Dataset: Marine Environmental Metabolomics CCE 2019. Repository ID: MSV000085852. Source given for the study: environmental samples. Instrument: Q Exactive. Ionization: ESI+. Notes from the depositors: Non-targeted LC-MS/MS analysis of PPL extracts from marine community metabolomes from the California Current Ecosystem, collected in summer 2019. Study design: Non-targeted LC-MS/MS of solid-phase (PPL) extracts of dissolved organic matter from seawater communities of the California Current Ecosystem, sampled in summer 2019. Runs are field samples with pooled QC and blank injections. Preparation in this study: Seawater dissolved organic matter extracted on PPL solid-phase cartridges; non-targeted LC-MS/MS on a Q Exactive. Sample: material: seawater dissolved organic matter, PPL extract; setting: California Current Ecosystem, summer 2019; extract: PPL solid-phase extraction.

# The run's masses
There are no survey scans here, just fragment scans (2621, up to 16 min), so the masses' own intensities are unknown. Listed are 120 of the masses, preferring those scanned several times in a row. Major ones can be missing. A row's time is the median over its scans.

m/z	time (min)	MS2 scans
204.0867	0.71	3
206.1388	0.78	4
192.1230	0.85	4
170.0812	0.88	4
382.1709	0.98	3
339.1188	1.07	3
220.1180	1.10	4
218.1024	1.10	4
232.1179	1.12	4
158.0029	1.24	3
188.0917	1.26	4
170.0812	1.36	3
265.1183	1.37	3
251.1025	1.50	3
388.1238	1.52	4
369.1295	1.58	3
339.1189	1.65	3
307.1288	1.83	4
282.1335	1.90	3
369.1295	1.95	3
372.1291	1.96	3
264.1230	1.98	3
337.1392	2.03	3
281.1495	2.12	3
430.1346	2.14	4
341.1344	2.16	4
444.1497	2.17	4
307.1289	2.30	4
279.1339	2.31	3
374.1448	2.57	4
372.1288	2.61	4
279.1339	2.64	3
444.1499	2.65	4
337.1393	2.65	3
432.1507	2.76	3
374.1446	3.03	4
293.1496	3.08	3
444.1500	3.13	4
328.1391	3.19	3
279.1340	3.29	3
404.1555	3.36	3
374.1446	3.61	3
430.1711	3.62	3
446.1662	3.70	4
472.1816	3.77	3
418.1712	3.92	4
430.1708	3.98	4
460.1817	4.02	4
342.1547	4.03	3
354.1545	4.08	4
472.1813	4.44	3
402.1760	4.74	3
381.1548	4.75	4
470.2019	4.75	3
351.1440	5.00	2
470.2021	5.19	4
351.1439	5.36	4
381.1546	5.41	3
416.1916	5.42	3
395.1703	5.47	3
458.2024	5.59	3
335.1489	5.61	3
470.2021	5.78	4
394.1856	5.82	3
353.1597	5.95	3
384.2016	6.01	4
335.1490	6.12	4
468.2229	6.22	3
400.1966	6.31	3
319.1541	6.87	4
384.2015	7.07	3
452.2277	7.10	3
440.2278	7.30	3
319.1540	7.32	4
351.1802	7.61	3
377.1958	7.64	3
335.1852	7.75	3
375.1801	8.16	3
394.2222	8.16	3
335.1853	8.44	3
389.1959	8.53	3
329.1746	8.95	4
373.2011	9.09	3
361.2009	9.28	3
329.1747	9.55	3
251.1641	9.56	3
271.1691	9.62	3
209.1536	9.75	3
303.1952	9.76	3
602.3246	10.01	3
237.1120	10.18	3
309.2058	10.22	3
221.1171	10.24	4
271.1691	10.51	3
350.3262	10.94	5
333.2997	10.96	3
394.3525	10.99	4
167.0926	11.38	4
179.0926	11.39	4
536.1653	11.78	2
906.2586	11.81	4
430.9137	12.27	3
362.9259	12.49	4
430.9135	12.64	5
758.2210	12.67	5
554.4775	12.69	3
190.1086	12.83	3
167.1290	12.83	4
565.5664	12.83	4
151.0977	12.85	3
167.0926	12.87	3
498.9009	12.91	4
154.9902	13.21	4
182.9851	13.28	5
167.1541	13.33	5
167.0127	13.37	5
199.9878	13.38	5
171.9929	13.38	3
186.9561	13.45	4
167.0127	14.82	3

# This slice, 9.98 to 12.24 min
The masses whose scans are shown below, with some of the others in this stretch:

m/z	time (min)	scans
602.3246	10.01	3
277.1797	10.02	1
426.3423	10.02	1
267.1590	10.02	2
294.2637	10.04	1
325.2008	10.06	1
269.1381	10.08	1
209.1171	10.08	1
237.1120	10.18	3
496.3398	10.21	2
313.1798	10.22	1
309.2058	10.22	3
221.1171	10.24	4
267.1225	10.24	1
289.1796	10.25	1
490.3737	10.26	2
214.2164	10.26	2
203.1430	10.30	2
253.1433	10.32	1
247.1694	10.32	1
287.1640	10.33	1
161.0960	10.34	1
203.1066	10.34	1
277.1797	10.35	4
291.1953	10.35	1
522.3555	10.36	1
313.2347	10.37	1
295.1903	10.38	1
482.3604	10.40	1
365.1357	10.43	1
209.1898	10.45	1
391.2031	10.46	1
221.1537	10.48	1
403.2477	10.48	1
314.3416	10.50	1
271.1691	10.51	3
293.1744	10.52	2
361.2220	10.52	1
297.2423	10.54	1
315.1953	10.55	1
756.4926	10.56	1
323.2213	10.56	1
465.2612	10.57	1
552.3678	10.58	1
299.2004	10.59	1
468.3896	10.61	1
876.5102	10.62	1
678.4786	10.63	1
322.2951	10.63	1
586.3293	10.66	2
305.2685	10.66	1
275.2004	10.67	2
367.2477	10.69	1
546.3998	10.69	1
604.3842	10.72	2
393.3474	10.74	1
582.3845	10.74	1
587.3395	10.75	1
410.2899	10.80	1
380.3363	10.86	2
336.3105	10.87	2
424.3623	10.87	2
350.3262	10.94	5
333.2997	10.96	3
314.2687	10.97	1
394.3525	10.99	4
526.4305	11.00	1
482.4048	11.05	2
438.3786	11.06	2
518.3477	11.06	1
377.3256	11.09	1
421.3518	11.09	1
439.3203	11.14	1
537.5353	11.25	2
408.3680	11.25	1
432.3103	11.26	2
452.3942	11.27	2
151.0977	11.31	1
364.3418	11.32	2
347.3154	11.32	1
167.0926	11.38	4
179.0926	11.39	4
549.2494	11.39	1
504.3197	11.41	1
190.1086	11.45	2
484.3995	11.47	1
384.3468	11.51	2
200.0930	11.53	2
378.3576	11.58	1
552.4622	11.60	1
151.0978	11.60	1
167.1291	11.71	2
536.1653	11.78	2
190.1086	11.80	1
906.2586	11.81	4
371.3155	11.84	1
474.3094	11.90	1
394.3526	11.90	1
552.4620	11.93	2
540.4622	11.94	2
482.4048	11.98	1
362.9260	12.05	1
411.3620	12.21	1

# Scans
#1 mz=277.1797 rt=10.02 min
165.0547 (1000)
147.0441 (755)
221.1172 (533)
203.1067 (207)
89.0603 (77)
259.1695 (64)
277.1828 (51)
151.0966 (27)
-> Ion formula C17H25O3+; adduct and structure open.
Annotated peaks: 277.1828 precursor; 259.1695 C17H23O2+ (loss of H2O); 221.1172 C13H17O3+ (loss of C4H8); 203.1067 C13H15O2+ (loss of C4H10O); 165.0547 C9H9O3+; 147.0441 C9H7O2+

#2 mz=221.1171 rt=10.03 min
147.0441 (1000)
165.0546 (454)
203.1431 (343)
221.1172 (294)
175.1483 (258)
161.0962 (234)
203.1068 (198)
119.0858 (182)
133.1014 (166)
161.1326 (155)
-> C13H17O3+; most likely C13H16O3 as [M+H]+. No structure assigned.
Annotated peaks: 221.1172 precursor; 203.1068 C13H15O2+ (loss of H2O); 165.0546 C9H9O3+ (loss of C4H8); 161.0962 C11H13O+ (loss of C2H4O2); 147.0441 C9H7O2+ (loss of C4H10O); 133.1014 C10H13+ (loss of C3H4O3); 119.0858 C9H11+

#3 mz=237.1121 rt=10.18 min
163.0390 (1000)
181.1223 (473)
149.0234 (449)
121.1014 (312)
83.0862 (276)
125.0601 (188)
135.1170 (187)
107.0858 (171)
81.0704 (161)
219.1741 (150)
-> Ion formula C13H17O4+; adduct and structure open.
Annotated peaks: 181.1223 C11H17O2+ (loss of C2O2); 163.0390 C9H7O3+ (loss of C4H10O); 149.0234 C8H5O3+ (loss of C5H12O); 135.1170 C10H15+; 125.0601 C7H9O2+; 121.1014 C9H13+; 107.0858 C8H11+; 83.0862 C6H11+; 81.0704 C6H9+

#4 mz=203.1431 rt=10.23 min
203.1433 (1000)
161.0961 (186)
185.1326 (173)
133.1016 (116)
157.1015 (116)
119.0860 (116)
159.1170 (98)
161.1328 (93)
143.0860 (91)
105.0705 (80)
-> Ion formula C14H19O+; adduct and structure open.
Annotated peaks: 203.1433 precursor; 185.1326 C14H17+ (loss of H2O); 161.1328 C12H17+ (loss of C2H2O); 161.0961 C11H13O+ (loss of C3H6); 159.1170 C12H15+ (loss of C2H4O); 157.1015 C12H13+ (loss of C2H6O); 143.0860 C11H11+ (loss of C3H8O); 133.1016 C10H13+ (loss of C4H6O); 119.0860 C9H11+ (loss of C5H8O); 105.0705 C8H9+ (loss of C6H10O)

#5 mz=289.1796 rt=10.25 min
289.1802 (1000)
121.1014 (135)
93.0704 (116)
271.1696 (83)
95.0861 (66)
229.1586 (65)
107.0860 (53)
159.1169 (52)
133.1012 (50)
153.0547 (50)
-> Ion formula C18H25O3+; adduct and structure open.
Annotated peaks: 289.1802 precursor; 271.1696 C18H23O2+ (loss of H2O); 229.1586 C16H21O+ (loss of C2H4O2); 159.1169 C12H15+; 153.0547 C8H9O3+; 133.1012 C10H13+; 121.1014 C9H13+; 107.0860 C8H11+; 95.0861 C7H11+; 93.0704 C7H9+

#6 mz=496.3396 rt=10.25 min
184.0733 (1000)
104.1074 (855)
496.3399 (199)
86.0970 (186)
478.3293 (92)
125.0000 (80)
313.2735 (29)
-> Lipid: LPC 16:0 (C24H50NO7P, [M+H]+).
Annotated peaks: 496.3399 precursor; 478.3293 C24H49NO6P+ (loss of H2O); 184.0733 C5H15NO4P+; 125.0000 C2H6O4P+; 104.1074 C5H14NO+; 86.0970 C5H12N+

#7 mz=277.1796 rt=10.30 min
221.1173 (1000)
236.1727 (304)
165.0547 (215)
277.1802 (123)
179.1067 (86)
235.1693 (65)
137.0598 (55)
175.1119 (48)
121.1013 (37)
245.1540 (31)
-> Ion formula C17H25O3+; adduct and structure open.
Annotated peaks: 277.1802 precursor; 235.1693 C15H23O2+ (loss of C2H2O); 221.1173 C13H17O3+ (loss of C4H8); 179.1067 C11H15O2+ (loss of C6H10O); 175.1119 C12H15O+; 165.0547 C9H9O3+; 137.0598 C8H9O2+

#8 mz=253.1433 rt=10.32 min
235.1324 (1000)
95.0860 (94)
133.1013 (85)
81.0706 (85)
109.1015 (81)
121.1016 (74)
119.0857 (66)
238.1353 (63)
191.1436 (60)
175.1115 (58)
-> C14H21O4+; most likely C14H20O4 as [M+H]+. No structure assigned.

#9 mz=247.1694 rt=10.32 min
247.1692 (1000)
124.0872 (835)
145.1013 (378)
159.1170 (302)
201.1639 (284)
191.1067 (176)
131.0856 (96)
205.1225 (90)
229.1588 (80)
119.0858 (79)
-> Ion formula C16H23O2+; adduct and structure open.
Annotated peaks: 247.1692 precursor; 229.1588 C16H21O+ (loss of H2O); 205.1225 C13H17O2+ (loss of C3H6); 201.1639 C15H21+ (loss of CH2O2); 191.1067 C12H15O2+ (loss of C4H8); 159.1170 C12H15+ (loss of C4H8O2); 131.0856 C10H11+; 119.0858 C9H11+

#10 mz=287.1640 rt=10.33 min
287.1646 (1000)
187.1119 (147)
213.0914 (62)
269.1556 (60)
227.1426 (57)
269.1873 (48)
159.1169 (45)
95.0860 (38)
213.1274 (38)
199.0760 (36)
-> Ion formula C18H23O3+; adduct and structure open.
Annotated peaks: 287.1646 precursor; 213.1274 C15H17O+ (loss of C3H6O2); 213.0914 C14H13O2+ (loss of C4H10O); 199.0760 C13H11O2+ (loss of C5H12O); 187.1119 C13H15O+; 159.1169 C12H15+; 95.0860 C7H11+

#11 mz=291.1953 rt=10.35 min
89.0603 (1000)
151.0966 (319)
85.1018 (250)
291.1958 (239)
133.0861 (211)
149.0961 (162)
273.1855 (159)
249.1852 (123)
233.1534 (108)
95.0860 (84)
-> C18H27O3+; most likely C18H26O3 as [M+H]+. No structure assigned.
Annotated peaks: 291.1958 precursor; 273.1855 C18H25O2+ (loss of H2O); 249.1852 C16H25O2+ (loss of C2H2O); 233.1534 C15H21O2+ (loss of C3H6O); 149.0961 C10H13O+; 95.0860 C7H11+; 85.1018 C6H13+

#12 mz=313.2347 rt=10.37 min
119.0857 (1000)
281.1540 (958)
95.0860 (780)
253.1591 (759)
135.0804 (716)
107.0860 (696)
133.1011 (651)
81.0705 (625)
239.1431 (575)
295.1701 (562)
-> Ion formula C16H34NaO4+; adduct and structure open. Another ion of the same compound would help confirm this.

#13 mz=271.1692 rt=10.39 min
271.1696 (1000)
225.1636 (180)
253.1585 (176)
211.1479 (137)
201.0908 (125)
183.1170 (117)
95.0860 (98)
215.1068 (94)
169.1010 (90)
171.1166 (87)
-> Ion formula C18H23O2+; adduct and structure open.
Annotated peaks: 271.1696 precursor; 253.1585 C18H21O+ (loss of H2O); 225.1636 C17H21+ (loss of CH2O2); 215.1068 C14H15O2+ (loss of C4H8); 211.1479 C16H19+ (loss of C2H4O2); 201.0908 C13H13O2+ (loss of C5H10); 183.1170 C14H15+ (loss of C4H8O2); 171.1166 C13H15+; 169.1010 C13H13+; 95.0860 C7H11+

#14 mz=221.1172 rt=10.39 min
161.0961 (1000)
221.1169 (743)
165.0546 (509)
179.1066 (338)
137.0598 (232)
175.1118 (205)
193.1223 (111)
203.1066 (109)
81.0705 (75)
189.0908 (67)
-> Ion formula C13H17O3+; adduct and structure open.
Annotated peaks: 221.1169 precursor; 203.1066 C13H15O2+ (loss of H2O); 193.1223 C12H17O2+ (loss of CO); 189.0908 C12H13O2+ (loss of CH4O); 179.1066 C11H15O2+ (loss of C2H2O); 175.1118 C12H15O+ (loss of CH2O2); 165.0546 C9H9O3+ (loss of C4H8); 161.0961 C11H13O+ (loss of C2H4O2); 137.0598 C8H9O2+ (loss of C5H8O); 81.0705 C6H9+

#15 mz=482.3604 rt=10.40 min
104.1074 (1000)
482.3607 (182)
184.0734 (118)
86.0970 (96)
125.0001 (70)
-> Probably LPC O-16:0, C24H52NO6P, as [M+H]+.
Annotated peaks: 482.3607 precursor; 184.0734 C5H15NO4P+; 125.0001 C2H6O4P+; 104.1074 C5H14NO+; 86.0970 C5H12N+

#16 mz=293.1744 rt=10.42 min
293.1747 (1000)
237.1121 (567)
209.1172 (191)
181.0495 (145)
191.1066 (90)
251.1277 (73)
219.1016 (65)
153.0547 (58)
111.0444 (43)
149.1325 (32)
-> C17H25O4+; most likely C17H24O4 as [M+H]+. No structure assigned.
Annotated peaks: 293.1747 precursor; 251.1277 C14H19O4+ (loss of C3H6); 237.1121 C13H17O4+ (loss of C4H8); 219.1016 C13H15O3+ (loss of C4H10O); 209.1172 C12H17O3+ (loss of C5H8O); 191.1066 C12H15O2+; 181.0495 C9H9O4+; 153.0547 C8H9O3+; 149.1325 C11H17+; 111.0444 C6H7O2+

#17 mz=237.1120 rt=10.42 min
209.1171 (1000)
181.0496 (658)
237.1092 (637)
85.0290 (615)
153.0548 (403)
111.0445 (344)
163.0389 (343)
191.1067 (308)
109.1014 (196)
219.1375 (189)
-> Ion formula C13H17O4+; adduct and structure open.
Annotated peaks: 209.1171 C12H17O3+ (loss of CO); 191.1067 C12H15O2+ (loss of CH2O2); 181.0496 C9H9O4+ (loss of C4H8); 163.0389 C9H7O3+ (loss of C4H10O); 153.0548 C8H9O3+ (loss of C5H8O); 111.0445 C6H7O2+; 109.1014 C8H13+; 85.0290 C4H5O2+

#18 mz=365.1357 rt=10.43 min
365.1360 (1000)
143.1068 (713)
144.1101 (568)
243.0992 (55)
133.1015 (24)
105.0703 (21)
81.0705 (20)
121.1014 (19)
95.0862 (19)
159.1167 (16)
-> C20H22NaO5+; most likely C20H22O5 as [M+Na]+. No structure assigned.
Annotated peaks: 365.1360 precursor; 243.0992 C13H16NaO3+; 143.1068 C8H15O2+

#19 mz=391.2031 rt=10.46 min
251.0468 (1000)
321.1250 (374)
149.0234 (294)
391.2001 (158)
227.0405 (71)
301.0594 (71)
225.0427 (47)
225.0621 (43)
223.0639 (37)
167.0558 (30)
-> C22H32O4P+; most likely C22H31O4P as [M+H]+. No structure assigned. Likely class: Organic phosphoric acids and derivatives.
Annotated peaks: 391.2001 precursor; 321.1250 C17H22O4P+ (loss of C5H10); 251.0468 C12H12O4P+

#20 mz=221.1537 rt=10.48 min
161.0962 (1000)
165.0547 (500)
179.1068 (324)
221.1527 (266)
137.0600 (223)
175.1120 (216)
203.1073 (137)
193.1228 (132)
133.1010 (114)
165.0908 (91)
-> Ion formula C14H21O2+; adduct and structure open.
Annotated peaks: 221.1527 precursor; 193.1228 C12H17O2+ (loss of C2H4); 179.1068 C11H15O2+ (loss of C3H6); 175.1120 C12H15O+ (loss of C2H6O); 165.0908 C10H13O2+ (loss of C4H8); 161.0962 C11H13O+ (loss of C3H8O); 137.0600 C8H9O2+ (loss of C6H12); 133.1010 C10H13+ (loss of C4H8O2)

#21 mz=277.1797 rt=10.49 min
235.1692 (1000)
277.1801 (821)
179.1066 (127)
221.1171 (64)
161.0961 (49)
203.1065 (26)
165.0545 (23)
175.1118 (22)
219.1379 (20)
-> Ion formula C17H25O3+; adduct and structure open.
Annotated peaks: 277.1801 precursor; 235.1692 C15H23O2+ (loss of C2H2O); 221.1171 C13H17O3+ (loss of C4H8); 179.1066 C11H15O2+ (loss of C6H10O); 161.0961 C11H13O+

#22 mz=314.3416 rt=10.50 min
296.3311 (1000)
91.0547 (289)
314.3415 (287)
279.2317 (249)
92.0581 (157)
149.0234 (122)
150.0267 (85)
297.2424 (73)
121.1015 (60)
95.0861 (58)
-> Probably SPB 20:0;O, C20H43NO, as [M+H]+.
Annotated peaks: 314.3415 precursor; 296.3311 C20H42N+ (loss of H2O); 95.0861 C7H11+

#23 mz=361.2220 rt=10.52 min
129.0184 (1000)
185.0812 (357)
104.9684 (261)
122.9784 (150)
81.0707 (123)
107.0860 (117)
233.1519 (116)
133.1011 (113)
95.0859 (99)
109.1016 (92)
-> Tentatively Tributyl citrate, CCCCOC(=O)CC(O)(CC(=O)OCCCC)C(=O)OCCCC or a related isomer (C18H32O7, [M+H]+). Likely class: Carboxylic acids and derivatives.
Annotated peaks: 185.0812 C9H13O4+; 133.1011 C10H13+; 129.0184 C5H5O4+; 109.1016 C8H13+; 107.0860 C8H11+; 95.0859 C7H11+; 81.0707 C6H9+

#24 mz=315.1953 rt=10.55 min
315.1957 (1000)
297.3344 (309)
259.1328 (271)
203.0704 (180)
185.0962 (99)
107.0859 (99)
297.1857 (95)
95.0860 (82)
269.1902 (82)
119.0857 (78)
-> Ion formula C20H27O3+; adduct and structure open.
Annotated peaks: 315.1957 precursor; 297.1857 C20H25O2+ (loss of H2O); 269.1902 C19H25O+ (loss of CH2O2); 259.1328 C16H19O3+ (loss of C4H8); 203.0704 C12H11O3+; 185.0962 C13H13O+; 119.0857 C9H11+; 107.0859 C8H11+; 95.0860 C7H11+

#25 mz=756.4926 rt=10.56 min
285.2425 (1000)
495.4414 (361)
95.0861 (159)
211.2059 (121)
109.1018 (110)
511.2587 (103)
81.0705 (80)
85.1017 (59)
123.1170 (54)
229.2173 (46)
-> Level 3: SQDG 14:0_14:0 | C37H70O12S | [M+NH4]+.
Annotated peaks: 511.2587 C23H43O10S+; 495.4414 C31H59O4+; 285.2425 C17H33O3+; 229.2173 C14H29O2+; 211.2059 C14H27O+; 123.1170 C9H15+; 109.1018 C8H13+; 95.0861 C7H11+; 85.1017 C6H13+; 81.0705 C6H9+

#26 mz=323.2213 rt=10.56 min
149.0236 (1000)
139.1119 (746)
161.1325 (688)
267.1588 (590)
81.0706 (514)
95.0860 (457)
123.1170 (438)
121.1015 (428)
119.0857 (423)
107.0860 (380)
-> C19H31O4+; most likely C19H30O4 as [M+H]+. No structure assigned.
Annotated peaks: 161.1325 C12H17+; 149.0236 C8H5O3+; 139.1119 C9H15O+; 123.1170 C9H15+; 121.1015 C9H13+; 119.0857 C9H11+; 107.0860 C8H11+; 95.0860 C7H11+; 81.0706 C6H9+

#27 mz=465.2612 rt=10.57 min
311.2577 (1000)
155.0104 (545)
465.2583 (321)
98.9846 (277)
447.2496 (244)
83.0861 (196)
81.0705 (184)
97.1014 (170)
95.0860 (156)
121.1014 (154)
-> Ion formula probably C22H42O8P+.
Annotated peaks: 465.2583 precursor; 155.0104 C3H8O5P+; 121.1014 C9H13+; 98.9846 H4O4P+; 97.1014 C7H13+; 95.0860 C7H11+; 83.0861 C6H11+; 81.0705 C6H9+

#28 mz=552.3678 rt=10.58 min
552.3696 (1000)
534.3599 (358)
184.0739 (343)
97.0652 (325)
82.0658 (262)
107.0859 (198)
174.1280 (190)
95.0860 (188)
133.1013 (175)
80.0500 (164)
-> Formula only (level 4): ion C34H50NO5+; adduct uncertain.
Annotated peaks: 552.3696 precursor; 534.3599 C34H48NO4+ (loss of H2O); 174.1280 C12H16N+; 133.1013 C10H13+; 107.0859 C8H11+; 97.0652 C6H9O+; 95.0860 C7H11+; 82.0658 C5H8N+; 80.0500 C5H6N+

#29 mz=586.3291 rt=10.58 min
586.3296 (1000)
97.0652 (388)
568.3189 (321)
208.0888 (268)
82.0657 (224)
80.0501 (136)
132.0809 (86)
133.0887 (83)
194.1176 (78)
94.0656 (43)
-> Precursor loses H2O to 568.3189. Small ions: 132.0809 C9H10N+, 97.0652 C6H9O+, 94.0656 C6H8N+, 82.0657 C5H8N+, 80.0501 C5H6N+.

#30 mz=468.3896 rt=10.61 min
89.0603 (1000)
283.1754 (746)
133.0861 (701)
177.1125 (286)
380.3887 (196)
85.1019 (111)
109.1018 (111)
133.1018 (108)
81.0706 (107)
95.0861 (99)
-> C24H54NO7+; most likely C24H50O7 as [M+NH4]+. No structure assigned. Likely class: Organooxygen compounds.
Annotated peaks: 283.1754 C12H27O7+; 133.1018 C10H13+; 109.1018 C8H13+; 95.0861 C7H11+; 85.1019 C6H13+; 81.0706 C6H9+
Structure candidates for C24H50O7 [M+NH4]+, most likely first: Hexaethylene glycol monododecyl ether, CCCCCCCCCCCCOCCOCCOCCOCCOCCOCCO (38%); CCCCCCCCCCC(C)OCCOCCOCCOCCOCCOCCO (in silico) (5%); not listed (57%)

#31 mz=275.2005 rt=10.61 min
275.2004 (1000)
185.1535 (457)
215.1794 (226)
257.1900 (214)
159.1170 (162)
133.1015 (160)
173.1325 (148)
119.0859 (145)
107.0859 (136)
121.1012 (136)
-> Ion formula C18H27O2+; adduct and structure open.
Annotated peaks: 275.2004 precursor; 257.1900 C18H25O+ (loss of H2O); 215.1794 C16H23+ (loss of C2H4O2); 185.1535 C11H21O2+ (loss of C7H6); 173.1325 C13H17+; 159.1170 C12H15+; 133.1015 C10H13+; 121.1012 C9H13+; 119.0859 C9H11+; 107.0859 C8H11+

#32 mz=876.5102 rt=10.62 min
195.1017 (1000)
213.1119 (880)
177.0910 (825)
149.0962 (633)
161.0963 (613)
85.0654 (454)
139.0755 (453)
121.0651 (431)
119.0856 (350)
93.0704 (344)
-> Tentatively CC1=CC(C)CC2(C)CCC(O2)C23CCC(C)(CC(O2)C2OC(C)(CC2=O)C2OC4(CCCC(O4)C(C)C(=O)OC4CC(C5(O)OCCC(C)C5O)OC4C=C1)CCC2O)O3 or a related isomer (C47H70O14, [M+NH4]+).
Annotated peaks: 213.1119 C11H17O4+; 195.1017 C11H15O3+; 177.0910 C11H13O2+; 161.0963 C11H13O+; 149.0962 C10H13O+; 139.0755 C8H11O2+; 121.0651 C8H9O+; 119.0856 C9H11+; 93.0704 C7H9+; 85.0654 C5H9O+

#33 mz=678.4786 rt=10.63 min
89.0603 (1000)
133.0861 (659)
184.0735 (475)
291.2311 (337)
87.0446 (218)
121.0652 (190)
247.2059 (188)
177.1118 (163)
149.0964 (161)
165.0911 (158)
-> Small ions: 149.0964 C10H13O+, 133.0861 C6H13O3+, 121.0652 C8H9O+, 89.0603 C4H9O2+, 87.0446 C4H7O2+. Often a marker: 133.0861 (polyethylene glycol unit), 89.0603 (polyethylene glycol unit); isomers are possible.

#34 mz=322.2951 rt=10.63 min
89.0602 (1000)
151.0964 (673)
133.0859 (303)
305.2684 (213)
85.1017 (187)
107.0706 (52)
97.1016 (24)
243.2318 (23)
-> Tentatively 2-[2-(2-undecoxyethoxy)ethoxy]ethanol, CCCCCCCCCCCOCCOCCOCCO or a related isomer (C17H36O4, [M+NH4]+). Likely class: Organooxygen compounds.
Annotated peaks: 151.0964 C6H15O4+; 107.0706 C4H11O3+; 85.1017 C6H13+

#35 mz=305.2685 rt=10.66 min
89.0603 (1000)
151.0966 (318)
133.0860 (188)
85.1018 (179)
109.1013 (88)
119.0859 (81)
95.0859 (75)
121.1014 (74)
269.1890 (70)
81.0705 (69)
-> Appears at about the same time as scan 34, and together they fit one molecule, C17H36O4, as [M+NH4]+ there and [M+H]+ here. Tentatively 2-[2-(2-undecoxyethoxy)ethoxy]ethanol, CCCCCCCCCCCOCCOCCOCCO or a related isomer (C17H36O4, [M+H]+). Likely class: Organooxygen compounds.
Annotated peaks: 151.0966 C6H15O4+; 121.1014 C9H13+; 119.0859 C9H11+; 109.1013 C8H13+; 95.0859 C7H11+; 85.1018 C6H13+; 81.0705 C6H9+

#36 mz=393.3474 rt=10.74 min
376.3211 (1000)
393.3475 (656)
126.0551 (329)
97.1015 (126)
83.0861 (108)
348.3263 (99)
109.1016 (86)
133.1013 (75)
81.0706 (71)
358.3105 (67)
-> Ion formula C24H45N2O2+; adduct and structure open.
Annotated peaks: 393.3475 precursor; 376.3211 C24H42NO2+ (loss of NH3); 358.3105 C24H40NO+ (loss of H2O + NH3); 348.3263 C23H42NO+ (loss of CH3NO); 133.1013 C10H13+; 126.0551 C6H8NO2+; 109.1016 C8H13+; 97.1015 C7H13+; 83.0861 C6H11+; 81.0706 C6H9+

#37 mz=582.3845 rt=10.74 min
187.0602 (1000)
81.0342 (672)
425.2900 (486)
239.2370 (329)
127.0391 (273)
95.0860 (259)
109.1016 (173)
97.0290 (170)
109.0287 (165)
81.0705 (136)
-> Tentatively CCCCCCCCCCCCCCCC(=O)OC1C(O)C(COC(C)=O)OC(OCC(O)C(O)CO)C1O or a related isomer (C28H52O11, [M+NH4]+). Likely class: Saccharolipids.
Annotated peaks: 239.2370 C16H31O+; 187.0602 C8H11O5+; 127.0391 C6H7O3+; 109.1016 C8H13+; 109.0287 C6H5O2+; 97.0290 C5H5O2+; 95.0860 C7H11+; 81.0705 C6H9+; 81.0342 C5H5O+

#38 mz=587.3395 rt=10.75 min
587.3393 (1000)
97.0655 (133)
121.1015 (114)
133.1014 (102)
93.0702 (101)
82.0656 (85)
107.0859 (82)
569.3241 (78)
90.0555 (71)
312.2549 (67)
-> Comes out with scan 37, and together they fit one molecule, C28H52O11, as [M+NH4]+ there and [M+Na]+ here. So this ion is probably C28H52NaO11+.
Annotated peaks: 587.3393 precursor; 133.1014 C10H13+; 121.1015 C9H13+; 107.0859 C8H11+; 97.0655 C6H9O+; 93.0702 C7H9+

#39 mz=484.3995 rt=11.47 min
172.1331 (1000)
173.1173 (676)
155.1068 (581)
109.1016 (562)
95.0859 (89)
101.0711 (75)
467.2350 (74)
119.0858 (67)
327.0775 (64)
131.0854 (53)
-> Ion formula C28H54NO5+; adduct and structure open.
Annotated peaks: 173.1173 C9H17O3+; 172.1331 C9H18NO2+; 155.1068 C9H15O2+; 131.0854 C10H11+; 119.0858 C9H11+; 109.1016 C8H13+; 95.0859 C7H11+

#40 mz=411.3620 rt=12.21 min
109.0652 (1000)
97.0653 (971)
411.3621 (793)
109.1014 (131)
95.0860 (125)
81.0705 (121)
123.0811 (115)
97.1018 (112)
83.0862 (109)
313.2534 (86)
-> C29H47O+; most likely C29H46O as [M+H]+. No structure assigned. Likely class: Steroids and steroid derivatives.
Annotated peaks: 411.3621 precursor; 313.2534 C22H33O+ (loss of C7H14); 123.0811 C8H11O+; 109.1014 C8H13+; 109.0652 C7H9O+; 97.1018 C7H13+; 97.0653 C6H9O+; 95.0860 C7H11+; 83.0862 C6H11+; 81.0705 C6H9+
Structure candidates for C29H46O [M+H]+, most likely first: Stigmasta-4,22-dien-3-one, CCC(C=CC(C)C1CCC2C3CCC4=CC(=O)CCC4(C)C3CCC12C)C(C)C (21%); C=C(CCC(C)C1CCC2C3CCC4=CC(=O)CCC4(C)C3CCC12C)C(C)CC (3%); not listed (76%)

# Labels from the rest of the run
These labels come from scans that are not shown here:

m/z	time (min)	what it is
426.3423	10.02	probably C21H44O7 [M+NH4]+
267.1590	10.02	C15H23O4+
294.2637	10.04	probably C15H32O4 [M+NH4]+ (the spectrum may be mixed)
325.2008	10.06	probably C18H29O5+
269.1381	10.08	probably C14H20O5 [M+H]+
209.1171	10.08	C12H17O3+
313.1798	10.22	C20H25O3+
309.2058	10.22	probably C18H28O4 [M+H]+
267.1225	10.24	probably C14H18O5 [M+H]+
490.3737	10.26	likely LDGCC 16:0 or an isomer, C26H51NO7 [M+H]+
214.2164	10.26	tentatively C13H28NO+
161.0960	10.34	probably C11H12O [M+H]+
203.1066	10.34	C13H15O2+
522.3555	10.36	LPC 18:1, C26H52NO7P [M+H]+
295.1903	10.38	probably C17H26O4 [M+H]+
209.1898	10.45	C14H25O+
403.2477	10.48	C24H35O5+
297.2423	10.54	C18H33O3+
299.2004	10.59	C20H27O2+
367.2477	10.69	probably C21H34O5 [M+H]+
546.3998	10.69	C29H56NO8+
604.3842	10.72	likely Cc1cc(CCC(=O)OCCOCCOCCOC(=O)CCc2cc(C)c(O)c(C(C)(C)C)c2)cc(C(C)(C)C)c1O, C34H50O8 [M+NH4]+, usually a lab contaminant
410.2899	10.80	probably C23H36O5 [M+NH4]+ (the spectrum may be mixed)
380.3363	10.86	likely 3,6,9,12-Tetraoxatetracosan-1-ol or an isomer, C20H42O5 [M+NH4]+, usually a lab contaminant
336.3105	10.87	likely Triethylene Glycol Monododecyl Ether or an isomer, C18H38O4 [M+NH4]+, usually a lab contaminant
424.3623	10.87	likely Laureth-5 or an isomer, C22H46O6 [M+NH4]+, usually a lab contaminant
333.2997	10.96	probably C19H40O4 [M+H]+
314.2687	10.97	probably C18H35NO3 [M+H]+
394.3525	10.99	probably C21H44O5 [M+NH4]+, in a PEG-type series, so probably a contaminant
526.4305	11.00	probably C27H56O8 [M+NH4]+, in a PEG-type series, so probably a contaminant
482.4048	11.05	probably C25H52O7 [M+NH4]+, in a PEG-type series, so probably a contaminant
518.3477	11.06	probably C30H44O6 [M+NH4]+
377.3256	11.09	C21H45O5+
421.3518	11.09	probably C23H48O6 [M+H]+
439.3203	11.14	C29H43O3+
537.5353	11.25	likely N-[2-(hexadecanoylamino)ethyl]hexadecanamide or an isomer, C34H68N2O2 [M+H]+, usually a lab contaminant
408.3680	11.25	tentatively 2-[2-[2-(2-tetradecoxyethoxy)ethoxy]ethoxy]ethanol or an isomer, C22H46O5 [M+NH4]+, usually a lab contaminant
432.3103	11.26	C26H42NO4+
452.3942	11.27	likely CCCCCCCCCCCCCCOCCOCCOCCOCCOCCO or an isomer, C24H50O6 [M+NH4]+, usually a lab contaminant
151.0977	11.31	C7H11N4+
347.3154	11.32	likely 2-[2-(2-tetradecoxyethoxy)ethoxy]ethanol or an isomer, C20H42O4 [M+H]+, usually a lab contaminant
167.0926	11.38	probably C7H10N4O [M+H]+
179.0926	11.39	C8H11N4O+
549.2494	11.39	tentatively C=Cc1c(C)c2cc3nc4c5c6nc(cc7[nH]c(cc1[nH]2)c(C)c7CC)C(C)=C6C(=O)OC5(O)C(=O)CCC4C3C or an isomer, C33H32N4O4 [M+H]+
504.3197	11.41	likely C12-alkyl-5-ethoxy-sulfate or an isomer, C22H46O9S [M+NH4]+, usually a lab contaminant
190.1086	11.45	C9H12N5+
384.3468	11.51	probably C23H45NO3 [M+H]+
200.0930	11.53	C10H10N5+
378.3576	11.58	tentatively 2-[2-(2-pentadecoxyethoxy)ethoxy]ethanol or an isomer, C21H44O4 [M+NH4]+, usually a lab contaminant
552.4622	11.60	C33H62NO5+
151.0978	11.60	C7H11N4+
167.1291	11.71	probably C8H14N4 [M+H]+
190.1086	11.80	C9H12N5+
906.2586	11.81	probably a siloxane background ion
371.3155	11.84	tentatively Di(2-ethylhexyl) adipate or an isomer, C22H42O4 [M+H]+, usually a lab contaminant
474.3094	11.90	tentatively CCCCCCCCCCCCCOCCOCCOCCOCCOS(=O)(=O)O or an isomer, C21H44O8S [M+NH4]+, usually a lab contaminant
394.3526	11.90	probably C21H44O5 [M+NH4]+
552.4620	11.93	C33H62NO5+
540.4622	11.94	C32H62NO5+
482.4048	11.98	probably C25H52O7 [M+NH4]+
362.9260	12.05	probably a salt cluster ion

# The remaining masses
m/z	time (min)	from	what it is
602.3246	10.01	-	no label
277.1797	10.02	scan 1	C17H25O3+
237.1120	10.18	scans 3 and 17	C13H17O4+
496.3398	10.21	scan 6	LPC 16:0, C24H50NO7P [M+H]+
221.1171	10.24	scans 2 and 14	probably C13H16O3 [M+H]+
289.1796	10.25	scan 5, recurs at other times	C18H25O3+ (perhaps background, or a peak's tail)
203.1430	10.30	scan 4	C14H19O+
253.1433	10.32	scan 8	probably C14H20O4 [M+H]+
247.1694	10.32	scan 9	C16H23O2+
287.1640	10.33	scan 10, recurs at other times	C18H23O3+ (perhaps background, or a peak's tail)
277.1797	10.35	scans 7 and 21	C17H25O3+
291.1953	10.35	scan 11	probably C18H26O3 [M+H]+
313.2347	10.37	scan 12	probably C16H34NaO4+
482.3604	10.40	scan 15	likely LPC O-16:0, C24H52NO6P [M+H]+
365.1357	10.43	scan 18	probably C20H22O5 [M+Na]+
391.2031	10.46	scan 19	probably C22H31O4P [M+H]+
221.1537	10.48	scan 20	C14H21O2+
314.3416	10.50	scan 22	likely SPB 20:0;O, C20H43NO [M+H]+
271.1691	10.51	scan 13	C18H23O2+
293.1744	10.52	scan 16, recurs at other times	probably C17H24O4 [M+H]+ (perhaps background, or a peak's tail)
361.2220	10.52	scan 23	tentatively Tributyl citrate or an isomer, C18H32O7 [M+H]+, usually a lab contaminant
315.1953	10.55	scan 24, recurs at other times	C20H27O3+ (perhaps background, or a peak's tail)
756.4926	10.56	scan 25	SQDG 14:0_14:0, C37H70O12S [M+NH4]+
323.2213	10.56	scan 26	probably C19H30O4 [M+H]+
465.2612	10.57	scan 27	tentatively C22H42O8P+
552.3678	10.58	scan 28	C34H50NO5+
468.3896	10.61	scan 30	probably C24H50O7 [M+NH4]+, in a PEG-type series, so probably a contaminant
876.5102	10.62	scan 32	tentatively CC1=CC(C)CC2(C)CCC(O2)C23CCC(C)(CC(O2)C2OC(C)(CC2=O)C2OC4(CCCC(O4)C(C)C(=O)OC4CC(C5(O)OCCC(C)C5O)OC4C=C1)CCC2O)O3 or an isomer, C47H70O14 [M+NH4]+
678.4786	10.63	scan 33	no label
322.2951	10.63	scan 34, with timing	probably [M+NH4]+ of the molecule that gives 305.2685 (tentatively 2-[2-(2-undecoxyethoxy)ethoxy]ethanol or an isomer), usually a lab contaminant
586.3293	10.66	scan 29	no label
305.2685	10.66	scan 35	tentatively 2-[2-(2-undecoxyethoxy)ethoxy]ethanol or an isomer, C17H36O4 [M+H]+, usually a lab contaminant
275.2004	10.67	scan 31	C18H27O2+
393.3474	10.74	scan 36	C24H45N2O2+
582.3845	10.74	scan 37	tentatively CCCCCCCCCCCCCCCC(=O)OC1C(O)C(COC(C)=O)OC(OCC(O)C(O)CO)C1O or an isomer, C28H52O11 [M+NH4]+
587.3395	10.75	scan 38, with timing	probably [M+Na]+ of the molecule that gives 582.3845 (C28H52O11)
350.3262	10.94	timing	probably [M+NH4]+ of the molecule that gives 333.2997 (C19H40O4)
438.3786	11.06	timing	probably [M+NH4]+ of the molecule that gives 421.3518 (C23H48O6)
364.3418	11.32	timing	probably [M+NH4]+ of the molecule that gives 347.3154 (likely 2-[2-(2-tetradecoxyethoxy)ethoxy]ethanol or an isomer), usually a lab contaminant
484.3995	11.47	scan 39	C28H54NO5+
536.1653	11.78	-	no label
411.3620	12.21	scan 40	probably C29H46O [M+H]+

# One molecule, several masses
- At 10.66 min, 2 masses probably come from one molecule, tentatively 2-[2-(2-undecoxyethoxy)ethoxy]ethanol or an isomer (C17H36O4), usually a lab contaminant: 305.2685 [M+H]+ and 322.2951 [M+NH4]+.
- At 10.74 min, 2 masses probably come from one molecule, tentatively CCCCCCCCCCCCCCCC(=O)OC1C(O)C(COC(C)=O)OC(OCC(O)C(O)CO)C1O or an isomer (C28H52O11): 582.3845 [M+NH4]+ and 587.3395 [M+Na]+.
- At 10.96 min, 2 masses probably come from one molecule, C19H40O4: 333.2997 [M+H]+ and 350.3262 [M+NH4]+.
- At 11.09 min, 2 masses probably come from one molecule, C23H48O6: 421.3518 [M+H]+ and 438.3786 [M+NH4]+.
- At 11.32 min, 2 masses probably come from one molecule, likely 2-[2-(2-tetradecoxyethoxy)ethoxy]ethanol or an isomer (C20H42O4), usually a lab contaminant: 347.3154 [M+H]+ and 364.3418 [M+NH4]+.